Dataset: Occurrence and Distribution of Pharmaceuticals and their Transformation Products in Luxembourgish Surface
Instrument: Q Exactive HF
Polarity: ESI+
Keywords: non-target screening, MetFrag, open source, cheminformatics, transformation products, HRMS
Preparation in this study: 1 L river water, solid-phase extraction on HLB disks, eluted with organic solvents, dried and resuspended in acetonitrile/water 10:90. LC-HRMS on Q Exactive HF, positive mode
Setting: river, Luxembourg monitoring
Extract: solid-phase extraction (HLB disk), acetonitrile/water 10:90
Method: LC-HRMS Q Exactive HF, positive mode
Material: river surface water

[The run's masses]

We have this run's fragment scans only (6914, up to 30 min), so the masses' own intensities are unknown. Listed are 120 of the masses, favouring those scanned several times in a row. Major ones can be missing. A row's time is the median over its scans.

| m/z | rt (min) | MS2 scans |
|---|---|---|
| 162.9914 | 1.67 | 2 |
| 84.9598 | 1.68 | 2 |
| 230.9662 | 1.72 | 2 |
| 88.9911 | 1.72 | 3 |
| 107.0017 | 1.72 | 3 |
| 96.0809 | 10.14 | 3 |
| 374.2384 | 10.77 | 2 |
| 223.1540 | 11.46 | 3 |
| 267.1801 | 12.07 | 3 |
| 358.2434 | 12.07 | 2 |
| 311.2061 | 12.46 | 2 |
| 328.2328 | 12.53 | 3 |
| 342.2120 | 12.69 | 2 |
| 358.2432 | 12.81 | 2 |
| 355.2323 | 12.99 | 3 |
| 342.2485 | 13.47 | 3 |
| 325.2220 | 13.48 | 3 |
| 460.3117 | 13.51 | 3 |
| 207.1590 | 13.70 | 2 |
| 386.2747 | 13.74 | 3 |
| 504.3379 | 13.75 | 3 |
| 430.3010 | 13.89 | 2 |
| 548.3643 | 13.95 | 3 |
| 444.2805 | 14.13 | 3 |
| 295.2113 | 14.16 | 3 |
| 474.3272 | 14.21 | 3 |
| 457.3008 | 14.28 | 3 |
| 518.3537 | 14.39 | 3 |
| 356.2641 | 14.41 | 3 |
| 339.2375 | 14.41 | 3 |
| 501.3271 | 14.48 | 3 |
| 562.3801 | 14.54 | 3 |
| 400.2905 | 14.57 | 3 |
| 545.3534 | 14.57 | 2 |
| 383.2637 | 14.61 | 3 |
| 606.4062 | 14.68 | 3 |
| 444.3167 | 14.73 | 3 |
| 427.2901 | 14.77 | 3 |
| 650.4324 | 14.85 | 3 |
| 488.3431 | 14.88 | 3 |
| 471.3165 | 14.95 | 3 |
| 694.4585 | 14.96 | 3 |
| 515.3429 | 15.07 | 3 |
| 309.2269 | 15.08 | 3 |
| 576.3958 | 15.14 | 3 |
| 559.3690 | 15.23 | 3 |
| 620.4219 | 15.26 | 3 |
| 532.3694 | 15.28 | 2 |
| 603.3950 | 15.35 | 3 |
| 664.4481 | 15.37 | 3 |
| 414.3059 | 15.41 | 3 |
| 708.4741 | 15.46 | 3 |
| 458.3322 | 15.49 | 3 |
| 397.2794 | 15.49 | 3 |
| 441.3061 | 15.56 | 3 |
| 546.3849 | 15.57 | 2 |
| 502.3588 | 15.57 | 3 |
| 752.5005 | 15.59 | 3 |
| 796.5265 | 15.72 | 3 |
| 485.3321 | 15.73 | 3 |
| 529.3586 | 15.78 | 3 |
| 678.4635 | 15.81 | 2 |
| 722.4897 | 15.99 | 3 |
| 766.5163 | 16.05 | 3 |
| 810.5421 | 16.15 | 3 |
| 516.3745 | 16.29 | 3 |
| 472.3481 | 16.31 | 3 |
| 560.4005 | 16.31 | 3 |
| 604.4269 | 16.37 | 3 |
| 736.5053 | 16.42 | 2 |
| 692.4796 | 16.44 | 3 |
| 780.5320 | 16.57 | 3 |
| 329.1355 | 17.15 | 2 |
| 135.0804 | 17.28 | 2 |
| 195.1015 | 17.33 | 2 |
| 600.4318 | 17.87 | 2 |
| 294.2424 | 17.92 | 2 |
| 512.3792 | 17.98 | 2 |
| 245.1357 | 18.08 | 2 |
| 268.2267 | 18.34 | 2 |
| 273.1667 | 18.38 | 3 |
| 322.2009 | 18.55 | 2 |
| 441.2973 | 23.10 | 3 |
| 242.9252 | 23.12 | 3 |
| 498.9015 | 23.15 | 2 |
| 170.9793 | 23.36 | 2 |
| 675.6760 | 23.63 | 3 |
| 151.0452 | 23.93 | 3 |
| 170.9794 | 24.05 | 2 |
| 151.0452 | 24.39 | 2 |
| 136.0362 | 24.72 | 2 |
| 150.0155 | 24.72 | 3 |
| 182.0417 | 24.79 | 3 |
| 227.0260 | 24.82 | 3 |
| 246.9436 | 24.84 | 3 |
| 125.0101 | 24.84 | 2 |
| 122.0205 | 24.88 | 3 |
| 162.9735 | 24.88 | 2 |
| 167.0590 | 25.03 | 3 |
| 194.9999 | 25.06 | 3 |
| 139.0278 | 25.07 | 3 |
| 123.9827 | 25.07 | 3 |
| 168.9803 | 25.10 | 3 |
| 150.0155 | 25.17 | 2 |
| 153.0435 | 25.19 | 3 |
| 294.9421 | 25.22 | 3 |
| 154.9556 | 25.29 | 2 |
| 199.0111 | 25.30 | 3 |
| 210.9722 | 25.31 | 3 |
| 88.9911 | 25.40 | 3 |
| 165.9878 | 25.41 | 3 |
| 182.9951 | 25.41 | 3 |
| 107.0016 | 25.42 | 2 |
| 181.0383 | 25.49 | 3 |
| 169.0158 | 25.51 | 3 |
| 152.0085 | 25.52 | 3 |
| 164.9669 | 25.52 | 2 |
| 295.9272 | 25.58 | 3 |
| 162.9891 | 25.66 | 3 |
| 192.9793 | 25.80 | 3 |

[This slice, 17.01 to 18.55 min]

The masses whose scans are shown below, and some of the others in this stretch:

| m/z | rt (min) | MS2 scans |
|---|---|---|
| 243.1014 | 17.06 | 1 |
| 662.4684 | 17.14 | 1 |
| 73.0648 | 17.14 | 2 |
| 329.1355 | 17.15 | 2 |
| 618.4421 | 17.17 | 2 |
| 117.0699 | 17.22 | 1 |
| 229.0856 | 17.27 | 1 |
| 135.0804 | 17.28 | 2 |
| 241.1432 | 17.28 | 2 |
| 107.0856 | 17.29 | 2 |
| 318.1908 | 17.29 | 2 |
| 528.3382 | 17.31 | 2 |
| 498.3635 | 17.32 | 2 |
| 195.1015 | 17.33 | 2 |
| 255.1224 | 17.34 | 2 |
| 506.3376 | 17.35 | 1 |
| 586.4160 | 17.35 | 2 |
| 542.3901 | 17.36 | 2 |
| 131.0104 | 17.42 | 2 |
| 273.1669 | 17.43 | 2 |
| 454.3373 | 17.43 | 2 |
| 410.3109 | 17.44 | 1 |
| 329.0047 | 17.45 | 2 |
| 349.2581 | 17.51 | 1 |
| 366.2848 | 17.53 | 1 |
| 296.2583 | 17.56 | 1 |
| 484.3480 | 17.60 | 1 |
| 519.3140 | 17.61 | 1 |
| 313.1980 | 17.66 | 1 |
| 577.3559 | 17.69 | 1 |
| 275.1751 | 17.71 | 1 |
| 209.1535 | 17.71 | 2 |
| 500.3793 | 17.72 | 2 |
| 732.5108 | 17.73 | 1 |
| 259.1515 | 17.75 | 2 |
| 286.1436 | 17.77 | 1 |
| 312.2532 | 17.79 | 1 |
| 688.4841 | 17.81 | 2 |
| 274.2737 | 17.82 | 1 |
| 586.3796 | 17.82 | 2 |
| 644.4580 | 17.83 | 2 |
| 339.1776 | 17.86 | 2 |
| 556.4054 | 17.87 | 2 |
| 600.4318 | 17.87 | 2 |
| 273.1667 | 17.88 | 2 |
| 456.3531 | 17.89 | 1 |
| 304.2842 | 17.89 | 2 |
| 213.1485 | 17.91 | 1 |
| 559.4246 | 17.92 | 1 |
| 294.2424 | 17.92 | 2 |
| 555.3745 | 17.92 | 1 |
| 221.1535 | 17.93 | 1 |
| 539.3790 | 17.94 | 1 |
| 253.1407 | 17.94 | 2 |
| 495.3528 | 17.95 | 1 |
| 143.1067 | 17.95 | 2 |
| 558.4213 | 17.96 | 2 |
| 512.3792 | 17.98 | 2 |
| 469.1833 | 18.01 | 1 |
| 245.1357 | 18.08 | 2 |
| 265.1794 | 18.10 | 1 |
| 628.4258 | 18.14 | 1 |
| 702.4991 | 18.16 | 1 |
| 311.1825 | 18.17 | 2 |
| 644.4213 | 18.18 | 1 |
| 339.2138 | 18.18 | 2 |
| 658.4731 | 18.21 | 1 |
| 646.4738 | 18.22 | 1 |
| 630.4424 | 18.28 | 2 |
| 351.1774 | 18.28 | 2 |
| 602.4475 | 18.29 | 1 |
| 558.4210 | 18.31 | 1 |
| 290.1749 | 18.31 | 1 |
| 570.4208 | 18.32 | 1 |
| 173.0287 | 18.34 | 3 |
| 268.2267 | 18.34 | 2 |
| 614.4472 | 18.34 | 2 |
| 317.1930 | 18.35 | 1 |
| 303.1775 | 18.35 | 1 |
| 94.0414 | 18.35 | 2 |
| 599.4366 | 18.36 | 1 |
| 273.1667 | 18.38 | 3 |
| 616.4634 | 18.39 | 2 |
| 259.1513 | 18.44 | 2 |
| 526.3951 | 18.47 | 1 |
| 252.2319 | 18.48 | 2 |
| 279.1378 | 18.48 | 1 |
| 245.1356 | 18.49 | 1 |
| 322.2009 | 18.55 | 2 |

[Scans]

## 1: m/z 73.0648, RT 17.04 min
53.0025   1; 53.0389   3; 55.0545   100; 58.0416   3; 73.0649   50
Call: Likely formula C4H8O ([M+H]+, ion C4H9O+). Class: Organooxygen compounds.
Candidates for C4H8O [M+H]+, with the chance of each:
Butanone, CCC(C)=O, p=0.47
2-methylpropanal, CC(C)C=O, p=0.11
something else, p=0.42
Peak formulas, by exact mass:
73.0649 C4H9O+ precursor
55.0545 C4H7+ loss of H2O

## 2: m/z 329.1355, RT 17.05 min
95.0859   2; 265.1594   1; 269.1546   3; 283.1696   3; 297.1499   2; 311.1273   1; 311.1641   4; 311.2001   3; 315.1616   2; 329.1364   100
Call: Low-mass fragments fit 95.0859 C7H11+.

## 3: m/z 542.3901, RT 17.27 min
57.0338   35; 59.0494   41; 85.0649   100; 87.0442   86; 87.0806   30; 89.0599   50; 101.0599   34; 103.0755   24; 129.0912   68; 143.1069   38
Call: Likely formula C26H52O10 ([M+NH4]+, ion C26H56NO10+).
Peak formulas, by exact mass:
143.1069 C8H15O2+
129.0912 C7H13O2+
103.0755 C5H11O2+
101.0599 C5H9O2+
89.0599 C4H9O2+
87.0806 C5H11O+
87.0442 C4H7O2+
85.0649 C5H9O+
59.0494 C3H7O+
57.0338 C3H5O+

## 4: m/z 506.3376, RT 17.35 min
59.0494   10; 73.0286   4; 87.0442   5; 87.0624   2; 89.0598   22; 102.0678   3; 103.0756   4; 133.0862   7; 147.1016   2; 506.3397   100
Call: Low-mass fragments fit 133.0862 C6H13O3+, 103.0756 C5H11O2+, 89.0598 C4H9O2+, 87.0442 C4H7O2+, 73.0286 C3H5O2+, 59.0494 C3H7O+.

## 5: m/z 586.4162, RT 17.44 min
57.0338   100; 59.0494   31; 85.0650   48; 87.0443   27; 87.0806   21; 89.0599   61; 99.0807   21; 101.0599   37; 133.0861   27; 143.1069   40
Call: Likely formula C28H56O11 ([M+NH4]+, ion C28H60NO11+).
Peak formulas, by exact mass:
143.1069 C8H15O2+
133.0861 C6H13O3+
101.0599 C5H9O2+
99.0807 C6H11O+
89.0599 C4H9O2+
87.0806 C5H11O+
87.0443 C4H7O2+
85.0650 C5H9O+
59.0494 C3H7O+
57.0338 C3H5O+

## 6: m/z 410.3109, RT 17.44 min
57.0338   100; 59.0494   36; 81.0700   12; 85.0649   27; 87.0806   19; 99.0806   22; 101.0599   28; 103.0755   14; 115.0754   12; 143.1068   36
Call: Likely formula C20H40O7 ([M+NH4]+, ion C20H44NO7+).
Peak formulas, by exact mass:
143.1068 C8H15O2+
115.0754 C6H11O2+
103.0755 C5H11O2+
101.0599 C5H9O2+
99.0806 C6H11O+
87.0806 C5H11O+
85.0649 C5H9O+
81.0700 C6H9+
59.0494 C3H7O+
57.0338 C3H5O+

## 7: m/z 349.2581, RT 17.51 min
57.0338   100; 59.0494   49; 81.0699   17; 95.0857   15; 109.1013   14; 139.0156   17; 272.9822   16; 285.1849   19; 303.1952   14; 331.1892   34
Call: Composition C18H37O6+; not identified further. A better scan would help confirm this.
Peak formulas, by exact mass:
109.1013 C8H13+
95.0857 C7H11+
81.0699 C6H9+
59.0494 C3H7O+
57.0338 C3H5O+

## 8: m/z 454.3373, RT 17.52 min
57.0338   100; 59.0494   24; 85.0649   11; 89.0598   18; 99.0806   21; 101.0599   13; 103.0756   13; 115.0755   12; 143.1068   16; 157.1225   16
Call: Likely formula C22H44O8 ([M+NH4]+, ion C22H48NO8+).
Peak formulas, by exact mass:
157.1225 C9H17O2+
143.1068 C8H15O2+
115.0755 C6H11O2+
103.0756 C5H11O2+
101.0599 C5H9O2+
99.0806 C6H11O+
89.0598 C4H9O2+
85.0649 C5H9O+
59.0494 C3H7O+
57.0338 C3H5O+

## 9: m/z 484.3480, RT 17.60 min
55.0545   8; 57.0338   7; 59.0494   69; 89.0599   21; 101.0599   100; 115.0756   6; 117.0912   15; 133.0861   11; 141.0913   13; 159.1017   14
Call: Likely formula C23H46O9 ([M+NH4]+, ion C23H50NO9+).
Peak formulas, by exact mass:
159.1017 C8H15O3+
141.0913 C8H13O2+
133.0861 C6H13O3+
117.0912 C6H13O2+
115.0756 C6H11O2+
101.0599 C5H9O2+
89.0599 C4H9O2+
59.0494 C3H7O+
57.0338 C3H5O+
55.0545 C4H7+

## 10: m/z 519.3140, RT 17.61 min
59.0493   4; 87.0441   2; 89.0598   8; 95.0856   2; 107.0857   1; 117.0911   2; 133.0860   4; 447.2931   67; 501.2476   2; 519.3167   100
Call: Best ion formula, uncertain: C24H48NaO10+.
Peak formulas, by exact mass:
519.3167 C24H48NaO10+ precursor
447.2931 C21H44NaO8+ loss of C3H4O2
133.0860 C6H13O3+
89.0598 C4H9O2+
59.0493 C3H7O+

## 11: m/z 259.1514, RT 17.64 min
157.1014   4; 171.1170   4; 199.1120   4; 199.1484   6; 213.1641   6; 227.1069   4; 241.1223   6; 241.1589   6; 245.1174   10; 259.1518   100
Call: Low-mass fragments fit 171.1170 C13H15+, 157.1014 C12H13+.

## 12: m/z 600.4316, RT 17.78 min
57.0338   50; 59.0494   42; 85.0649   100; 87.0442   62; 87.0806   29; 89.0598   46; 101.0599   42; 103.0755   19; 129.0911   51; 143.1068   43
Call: Likely formula C29H58O11 ([M+NH4]+, ion C29H62NO11+).
Peak formulas, by exact mass:
143.1068 C8H15O2+
129.0911 C7H13O2+
103.0755 C5H11O2+
101.0599 C5H9O2+
89.0598 C4H9O2+
87.0806 C5H11O+
87.0442 C4H7O2+
85.0649 C5H9O+
59.0494 C3H7O+
57.0338 C3H5O+

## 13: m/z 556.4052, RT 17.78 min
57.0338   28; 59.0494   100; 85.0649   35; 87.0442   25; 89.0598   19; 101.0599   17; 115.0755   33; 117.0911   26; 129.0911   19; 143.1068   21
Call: Likely formula C27H54O10 ([M+NH4]+, ion C27H58NO10+). A better scan would help confirm this.
Peak formulas, by exact mass:
143.1068 C8H15O2+
129.0911 C7H13O2+
117.0911 C6H13O2+
115.0755 C6H11O2+
101.0599 C5H9O2+
89.0598 C4H9O2+
87.0442 C4H7O2+
85.0649 C5H9O+
59.0494 C3H7O+
57.0338 C3H5O+

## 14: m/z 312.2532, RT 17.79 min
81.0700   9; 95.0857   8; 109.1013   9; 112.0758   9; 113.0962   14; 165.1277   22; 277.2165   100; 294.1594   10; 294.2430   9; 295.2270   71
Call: Composition C18H34NO3+; not identified further.
Peak formulas, by exact mass:
295.2270 C18H31O3+ loss of NH3
294.2430 C18H32NO2+ loss of H2O
277.2165 C18H29O2+ loss of H2O + NH3
165.1277 C11H17O+
113.0962 C7H13O+
109.1013 C8H13+
95.0857 C7H11+
81.0700 C6H9+

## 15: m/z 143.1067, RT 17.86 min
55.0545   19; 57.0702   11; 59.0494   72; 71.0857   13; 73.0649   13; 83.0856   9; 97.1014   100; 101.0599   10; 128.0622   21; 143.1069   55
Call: Composition C8H15O2+; not identified further.
Peak formulas, by exact mass:
143.1069 C8H15O2+ precursor
101.0599 C5H9O2+ loss of C3H6
97.1014 C7H13+ loss of CH2O2
83.0856 C6H11+ loss of C2H4O2
73.0649 C4H9O+ loss of C4H6O
71.0857 C5H11+ loss of C3H4O2
59.0494 C3H7O+ loss of C5H8O
57.0702 C4H9+ loss of C4H6O2
55.0545 C4H7+ loss of C4H8O2

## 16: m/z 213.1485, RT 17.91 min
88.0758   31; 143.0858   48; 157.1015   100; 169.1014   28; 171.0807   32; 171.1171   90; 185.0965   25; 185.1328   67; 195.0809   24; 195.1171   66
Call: Best ion formula, uncertain: C12H21O3+.

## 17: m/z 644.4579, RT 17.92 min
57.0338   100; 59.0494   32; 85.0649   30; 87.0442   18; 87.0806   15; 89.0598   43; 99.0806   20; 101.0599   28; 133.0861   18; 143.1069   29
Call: Likely formula C31H62O12 ([M+NH4]+, ion C31H66NO12+).
Peak formulas, by exact mass:
143.1069 C8H15O2+
133.0861 C6H13O3+
101.0599 C5H9O2+
99.0806 C6H11O+
89.0598 C4H9O2+
87.0806 C5H11O+
87.0442 C4H7O2+
85.0649 C5H9O+
59.0494 C3H7O+
57.0338 C3H5O+

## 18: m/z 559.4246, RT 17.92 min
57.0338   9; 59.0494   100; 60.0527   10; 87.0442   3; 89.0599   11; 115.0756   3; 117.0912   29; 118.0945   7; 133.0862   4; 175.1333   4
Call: C27H56O10, seen as [M+NH4]+; assigned to PPG (9), CC(O)COC(C)COC(C)COC(C)COC(C)COC(C)COC(C)COC(C)COC(C)CO. What was isolated is the M+1 isotope of that ion.

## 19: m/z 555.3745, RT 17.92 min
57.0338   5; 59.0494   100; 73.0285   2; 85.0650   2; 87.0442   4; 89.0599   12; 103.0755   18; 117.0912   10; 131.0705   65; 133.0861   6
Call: Composition C27H55O11+; not identified further.
Peak formulas, by exact mass:
133.0861 C6H13O3+
131.0705 C6H11O3+
117.0912 C6H13O2+
103.0755 C5H11O2+
89.0599 C4H9O2+
59.0494 C3H7O+
57.0338 C3H5O+

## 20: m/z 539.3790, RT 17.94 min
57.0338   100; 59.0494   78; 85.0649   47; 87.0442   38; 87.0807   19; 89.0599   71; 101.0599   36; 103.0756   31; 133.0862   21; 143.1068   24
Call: Appears at about the same time as scan 13, and the two masses fit one molecule, C27H54O10, as [M+NH4]+ there and [M+H]+ here. The ion is then C27H55O10+.
Peak formulas, by exact mass:
143.1068 C8H15O2+
133.0862 C6H13O3+
103.0756 C5H11O2+
101.0599 C5H9O2+
89.0599 C4H9O2+
87.0807 C5H11O+
87.0442 C4H7O2+
85.0649 C5H9O+
59.0494 C3H7O+
57.0338 C3H5O+

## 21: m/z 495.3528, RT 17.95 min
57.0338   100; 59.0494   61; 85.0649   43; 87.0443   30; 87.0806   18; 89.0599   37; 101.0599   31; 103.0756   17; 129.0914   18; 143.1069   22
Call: Tentative formulas, best first: C25H51O9+ 0.70. If right, neutral C25H50O9, [M+H]+. Assuming C25H51O9+: assigned ions: 143.1069 C8H15O2+, 129.0914 C7H13O2+, 103.0756 C5H11O2+, 101.0599 C5H9O2+, 89.0599 C4H9O2+, 87.0806 C5H11O+, 87.0443 C4H7O2+, 85.0649 C5H9O+, 59.0494 C3H7O+, 57.0338 C3H5O+.

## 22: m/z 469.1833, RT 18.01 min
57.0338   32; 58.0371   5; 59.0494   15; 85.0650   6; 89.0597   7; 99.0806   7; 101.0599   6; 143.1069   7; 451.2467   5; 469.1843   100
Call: Tentative formulas, best first: C19H34O11P+ 0.68; C24H30NaO8+ 0.14; C21H29N2O10+ 0.09. If right, neutral C19H33O11P, [M+H]+. Assuming C19H34O11P+: assigned ions: 143.1069 C8H15O2+, 101.0599 C5H9O2+, 99.0806 C6H11O+, 89.0597 C4H9O2+, 85.0650 C5H9O+, 59.0494 C3H7O+, 57.0338 C3H5O+.

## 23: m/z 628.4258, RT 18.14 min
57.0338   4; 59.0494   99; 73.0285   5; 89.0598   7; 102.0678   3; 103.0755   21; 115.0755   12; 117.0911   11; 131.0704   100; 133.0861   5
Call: Likely formula C30H58O12 ([M+NH4]+, ion C30H62NO12+).
Peak formulas, by exact mass:
133.0861 C6H13O3+
131.0704 C6H11O3+
117.0911 C6H13O2+
115.0755 C6H11O2+
103.0755 C5H11O2+
89.0598 C4H9O2+
73.0285 C3H5O2+
59.0494 C3H7O+
57.0338 C3H5O+

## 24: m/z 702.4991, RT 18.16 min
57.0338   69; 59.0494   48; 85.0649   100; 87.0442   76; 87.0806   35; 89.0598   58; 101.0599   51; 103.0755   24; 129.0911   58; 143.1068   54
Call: Likely formula C34H68O13 ([M+NH4]+, ion C34H72NO13+).
Peak formulas, by exact mass:
143.1068 C8H15O2+
129.0911 C7H13O2+
103.0755 C5H11O2+
101.0599 C5H9O2+
89.0598 C4H9O2+
87.0806 C5H11O+
87.0442 C4H7O2+
85.0649 C5H9O+
59.0494 C3H7O+
57.0338 C3H5O+

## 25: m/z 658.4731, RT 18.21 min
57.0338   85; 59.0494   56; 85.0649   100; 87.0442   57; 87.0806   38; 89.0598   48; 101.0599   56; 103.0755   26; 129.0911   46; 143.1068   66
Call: Likely formula C32H64O12 ([M+NH4]+, ion C32H68NO12+).
Peak formulas, by exact mass:
143.1068 C8H15O2+
129.0911 C7H13O2+
103.0755 C5H11O2+
101.0599 C5H9O2+
89.0598 C4H9O2+
87.0806 C5H11O+
87.0442 C4H7O2+
85.0649 C5H9O+
59.0494 C3H7O+
57.0338 C3H5O+

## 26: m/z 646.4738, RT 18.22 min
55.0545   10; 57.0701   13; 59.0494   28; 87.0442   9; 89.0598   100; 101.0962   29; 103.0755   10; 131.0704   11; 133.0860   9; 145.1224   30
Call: Likely formula C31H64O12 ([M+NH4]+, ion C31H68NO12+).
Peak formulas, by exact mass:
145.1224 C8H17O2+
133.0860 C6H13O3+
131.0704 C6H11O3+
103.0755 C5H11O2+
101.0962 C6H13O+
89.0598 C4H9O2+
87.0442 C4H7O2+
59.0494 C3H7O+
57.0701 C4H9+
55.0545 C4H7+

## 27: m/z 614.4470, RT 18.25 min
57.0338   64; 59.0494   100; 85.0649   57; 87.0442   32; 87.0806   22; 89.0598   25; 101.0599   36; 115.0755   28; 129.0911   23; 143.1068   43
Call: Likely formula C30H60O11 ([M+NH4]+, ion C30H64NO11+).
Peak formulas, by exact mass:
143.1068 C8H15O2+
129.0911 C7H13O2+
115.0755 C6H11O2+
101.0599 C5H9O2+
89.0598 C4H9O2+
87.0806 C5H11O+
87.0442 C4H7O2+
85.0649 C5H9O+
59.0494 C3H7O+
57.0338 C3H5O+

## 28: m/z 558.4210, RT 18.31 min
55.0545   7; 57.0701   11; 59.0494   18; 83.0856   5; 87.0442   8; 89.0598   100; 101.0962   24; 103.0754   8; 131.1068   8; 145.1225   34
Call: Likely formula C27H56O10 ([M+NH4]+, ion C27H60NO10+).
Peak formulas, by exact mass:
145.1225 C8H17O2+
131.1068 C7H15O2+
103.0754 C5H11O2+
101.0962 C6H13O+
89.0598 C4H9O2+
87.0442 C4H7O2+
83.0856 C6H11+
59.0494 C3H7O+
57.0701 C4H9+
55.0545 C4H7+

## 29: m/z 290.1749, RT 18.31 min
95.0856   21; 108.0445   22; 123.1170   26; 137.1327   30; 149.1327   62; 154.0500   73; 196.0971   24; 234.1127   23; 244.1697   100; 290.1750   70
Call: Composition C17H24NO3+; not identified further.
Peak formulas, by exact mass:
290.1750 C17H24NO3+ precursor
244.1697 C16H22NO+ loss of CH2O2
234.1127 C13H16NO3+ loss of C4H8
196.0971 C10H14NO3+ loss of C7H10
154.0500 C7H8NO3+
149.1327 C11H17+
137.1327 C10H17+
123.1170 C9H15+
108.0445 C6H6NO+
95.0856 C7H11+

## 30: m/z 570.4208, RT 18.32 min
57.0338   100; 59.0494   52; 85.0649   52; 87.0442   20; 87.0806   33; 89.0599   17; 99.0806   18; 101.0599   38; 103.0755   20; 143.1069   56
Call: Likely formula C28H56O10 ([M+NH4]+, ion C28H60NO10+).
Peak formulas, by exact mass:
143.1069 C8H15O2+
103.0755 C5H11O2+
101.0599 C5H9O2+
99.0806 C6H11O+
89.0599 C4H9O2+
87.0806 C5H11O+
87.0442 C4H7O2+
85.0649 C5H9O+
59.0494 C3H7O+
57.0338 C3H5O+

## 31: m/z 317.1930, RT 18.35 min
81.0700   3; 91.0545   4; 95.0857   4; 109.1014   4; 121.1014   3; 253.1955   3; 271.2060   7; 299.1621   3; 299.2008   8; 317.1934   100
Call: Low-mass fragments fit 121.1014 C9H13+, 109.1014 C8H13+, 95.0857 C7H11+, 91.0545 C7H7+, 81.0700 C6H9+.

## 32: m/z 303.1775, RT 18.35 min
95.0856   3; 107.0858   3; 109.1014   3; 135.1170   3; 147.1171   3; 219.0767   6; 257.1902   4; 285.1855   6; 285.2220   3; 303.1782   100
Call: Best ion formula, uncertain: C11H23N6O4+. The call may need more than this one scan.

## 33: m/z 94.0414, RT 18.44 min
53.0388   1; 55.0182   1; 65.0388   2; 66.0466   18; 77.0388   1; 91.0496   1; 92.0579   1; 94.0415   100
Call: Losses from the precursor: CO to 66.0466. Low-mass fragments fit 65.0388 C5H5+, 55.0182 C3H3O+, 53.0388 C4H5+.

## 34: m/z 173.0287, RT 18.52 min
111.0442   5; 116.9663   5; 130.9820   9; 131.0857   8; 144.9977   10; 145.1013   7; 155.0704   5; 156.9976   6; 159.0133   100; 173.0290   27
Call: Losses from the precursor: C2H4 to 144.9977.

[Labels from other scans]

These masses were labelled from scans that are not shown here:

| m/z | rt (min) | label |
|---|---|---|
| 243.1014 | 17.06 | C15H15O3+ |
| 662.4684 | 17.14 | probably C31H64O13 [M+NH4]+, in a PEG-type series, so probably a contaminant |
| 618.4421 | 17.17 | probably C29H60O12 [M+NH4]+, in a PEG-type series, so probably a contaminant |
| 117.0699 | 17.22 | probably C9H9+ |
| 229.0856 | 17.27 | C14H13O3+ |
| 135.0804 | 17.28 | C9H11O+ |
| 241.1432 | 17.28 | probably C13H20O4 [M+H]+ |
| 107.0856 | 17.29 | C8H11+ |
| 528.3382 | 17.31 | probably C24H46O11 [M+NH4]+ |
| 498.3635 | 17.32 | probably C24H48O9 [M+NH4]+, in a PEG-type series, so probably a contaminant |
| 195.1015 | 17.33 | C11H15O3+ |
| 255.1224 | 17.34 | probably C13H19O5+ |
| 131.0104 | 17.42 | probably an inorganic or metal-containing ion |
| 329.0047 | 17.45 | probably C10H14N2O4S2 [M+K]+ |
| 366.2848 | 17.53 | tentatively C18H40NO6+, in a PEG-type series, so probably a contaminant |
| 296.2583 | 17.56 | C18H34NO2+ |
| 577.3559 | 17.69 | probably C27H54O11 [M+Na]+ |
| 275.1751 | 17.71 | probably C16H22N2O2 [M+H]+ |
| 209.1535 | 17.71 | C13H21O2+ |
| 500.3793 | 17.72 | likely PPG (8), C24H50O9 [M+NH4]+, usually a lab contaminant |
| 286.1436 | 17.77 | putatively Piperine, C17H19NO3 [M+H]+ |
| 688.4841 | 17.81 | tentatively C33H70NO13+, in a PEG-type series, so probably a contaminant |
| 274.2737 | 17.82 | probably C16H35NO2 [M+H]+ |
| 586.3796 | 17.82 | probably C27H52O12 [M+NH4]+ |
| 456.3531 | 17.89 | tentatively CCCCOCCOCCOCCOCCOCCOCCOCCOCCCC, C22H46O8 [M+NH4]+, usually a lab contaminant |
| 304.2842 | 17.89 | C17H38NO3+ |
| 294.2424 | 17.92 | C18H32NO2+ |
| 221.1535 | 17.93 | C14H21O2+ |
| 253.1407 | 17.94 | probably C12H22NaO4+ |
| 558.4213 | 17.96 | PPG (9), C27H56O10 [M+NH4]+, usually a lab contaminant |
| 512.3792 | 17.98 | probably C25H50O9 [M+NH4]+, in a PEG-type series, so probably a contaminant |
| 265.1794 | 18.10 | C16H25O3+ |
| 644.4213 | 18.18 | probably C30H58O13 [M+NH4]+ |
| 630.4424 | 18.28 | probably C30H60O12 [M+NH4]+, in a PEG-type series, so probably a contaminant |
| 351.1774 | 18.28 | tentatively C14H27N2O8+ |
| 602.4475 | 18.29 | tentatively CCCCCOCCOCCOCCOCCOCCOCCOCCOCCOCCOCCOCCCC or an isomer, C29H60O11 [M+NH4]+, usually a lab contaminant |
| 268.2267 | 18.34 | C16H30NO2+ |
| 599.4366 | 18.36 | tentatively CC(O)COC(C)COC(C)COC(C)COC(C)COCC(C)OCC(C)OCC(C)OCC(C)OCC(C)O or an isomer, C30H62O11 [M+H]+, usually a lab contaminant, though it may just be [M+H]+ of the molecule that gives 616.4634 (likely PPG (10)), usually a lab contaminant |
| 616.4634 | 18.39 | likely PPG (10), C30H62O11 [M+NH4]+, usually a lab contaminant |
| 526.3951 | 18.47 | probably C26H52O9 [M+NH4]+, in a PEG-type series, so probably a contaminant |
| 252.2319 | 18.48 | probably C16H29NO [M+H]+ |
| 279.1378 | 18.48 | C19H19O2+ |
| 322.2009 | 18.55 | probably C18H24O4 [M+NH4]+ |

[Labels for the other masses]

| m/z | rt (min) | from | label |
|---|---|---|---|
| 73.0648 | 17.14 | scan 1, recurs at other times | probably C4H8O [M+H]+ (perhaps background, or a peak's tail) |
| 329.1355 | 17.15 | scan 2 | unknown |
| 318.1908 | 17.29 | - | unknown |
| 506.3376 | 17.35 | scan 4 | unknown |
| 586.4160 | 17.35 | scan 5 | probably C28H56O11 [M+NH4]+, in a PEG-type series, so probably a contaminant |
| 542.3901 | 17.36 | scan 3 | probably C26H52O10 [M+NH4]+, in a PEG-type series, so probably a contaminant |
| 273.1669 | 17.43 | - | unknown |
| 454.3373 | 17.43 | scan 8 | probably C22H44O8 [M+NH4]+, in a PEG-type series, so probably a contaminant |
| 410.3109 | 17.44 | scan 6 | probably C20H40O7 [M+NH4]+, in a PEG-type series, so probably a contaminant |
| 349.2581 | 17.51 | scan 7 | probably C18H37O6+ |
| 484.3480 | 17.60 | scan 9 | probably C23H46O9 [M+NH4]+, in a PEG-type series, so probably a contaminant |
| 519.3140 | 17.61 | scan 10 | tentatively C24H48NaO10+ |
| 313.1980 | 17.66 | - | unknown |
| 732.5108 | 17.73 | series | likely an ethoxylated polymer, in a series 44.026 Da apart in neutral mass |
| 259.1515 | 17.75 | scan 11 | unknown |
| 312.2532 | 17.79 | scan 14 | C18H34NO3+ |
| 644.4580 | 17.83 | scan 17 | probably C31H62O12 [M+NH4]+, in a PEG-type series, so probably a contaminant |
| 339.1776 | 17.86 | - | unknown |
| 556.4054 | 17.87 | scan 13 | probably C27H54O10 [M+NH4]+, in a PEG-type series, so probably a contaminant |
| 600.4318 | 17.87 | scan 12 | probably C29H58O11 [M+NH4]+, in a PEG-type series, so probably a contaminant |
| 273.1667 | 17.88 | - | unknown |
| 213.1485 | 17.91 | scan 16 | tentatively C12H21O3+ |
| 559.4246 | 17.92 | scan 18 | perhaps an isotope peak of C27H60NO10+ |
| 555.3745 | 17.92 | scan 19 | C27H55O11+ |
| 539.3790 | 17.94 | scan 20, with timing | probably [M+H]+ of the molecule that gives 556.4054 (C27H54O10), in a PEG-type series, so probably a contaminant |
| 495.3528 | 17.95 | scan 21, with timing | probably [M+H]+ of the molecule that gives 512.3792 (C25H50O9), in a PEG-type series, so probably a contaminant |
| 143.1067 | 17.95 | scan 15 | C8H15O2+ |
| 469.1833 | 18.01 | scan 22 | unknown |
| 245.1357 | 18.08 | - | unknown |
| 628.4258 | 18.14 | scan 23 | probably C30H58O12 [M+NH4]+ |
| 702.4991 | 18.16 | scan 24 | probably C34H68O13 [M+NH4]+, in a PEG-type series, so probably a contaminant |
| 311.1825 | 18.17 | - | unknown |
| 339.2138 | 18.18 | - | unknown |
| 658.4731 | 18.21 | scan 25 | probably C32H64O12 [M+NH4]+, in a PEG-type series, so probably a contaminant |
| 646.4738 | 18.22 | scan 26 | probably C31H64O12 [M+NH4]+ |
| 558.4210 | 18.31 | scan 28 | probably C27H56O10 [M+NH4]+ |
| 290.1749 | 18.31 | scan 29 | C17H24NO3+ |
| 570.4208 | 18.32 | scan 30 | probably C28H56O10 [M+NH4]+, in a PEG-type series, so probably a contaminant |
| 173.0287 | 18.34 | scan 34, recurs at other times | unknown (perhaps background, or a peak's tail) |
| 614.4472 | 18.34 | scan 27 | probably C30H60O11 [M+NH4]+, in a PEG-type series, so probably a contaminant |
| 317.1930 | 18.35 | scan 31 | unknown |
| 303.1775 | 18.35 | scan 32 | tentatively C11H23N6O4+ |
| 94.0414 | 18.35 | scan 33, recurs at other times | unknown (perhaps background, or a peak's tail) |
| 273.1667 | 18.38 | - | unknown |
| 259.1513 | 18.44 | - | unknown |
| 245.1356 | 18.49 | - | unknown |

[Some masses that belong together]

- At 17.87 min, 2 masses probably come from one molecule, C27H54O10, in a PEG-type series, so probably a contaminant: 556.4054 [M+NH4]+ and 539.3790 [M+H]+.
- At 17.98 min, 2 masses probably come from one molecule, C25H50O9, in a PEG-type series, so probably a contaminant: 512.3792 [M+NH4]+ and 495.3528 [M+H]+.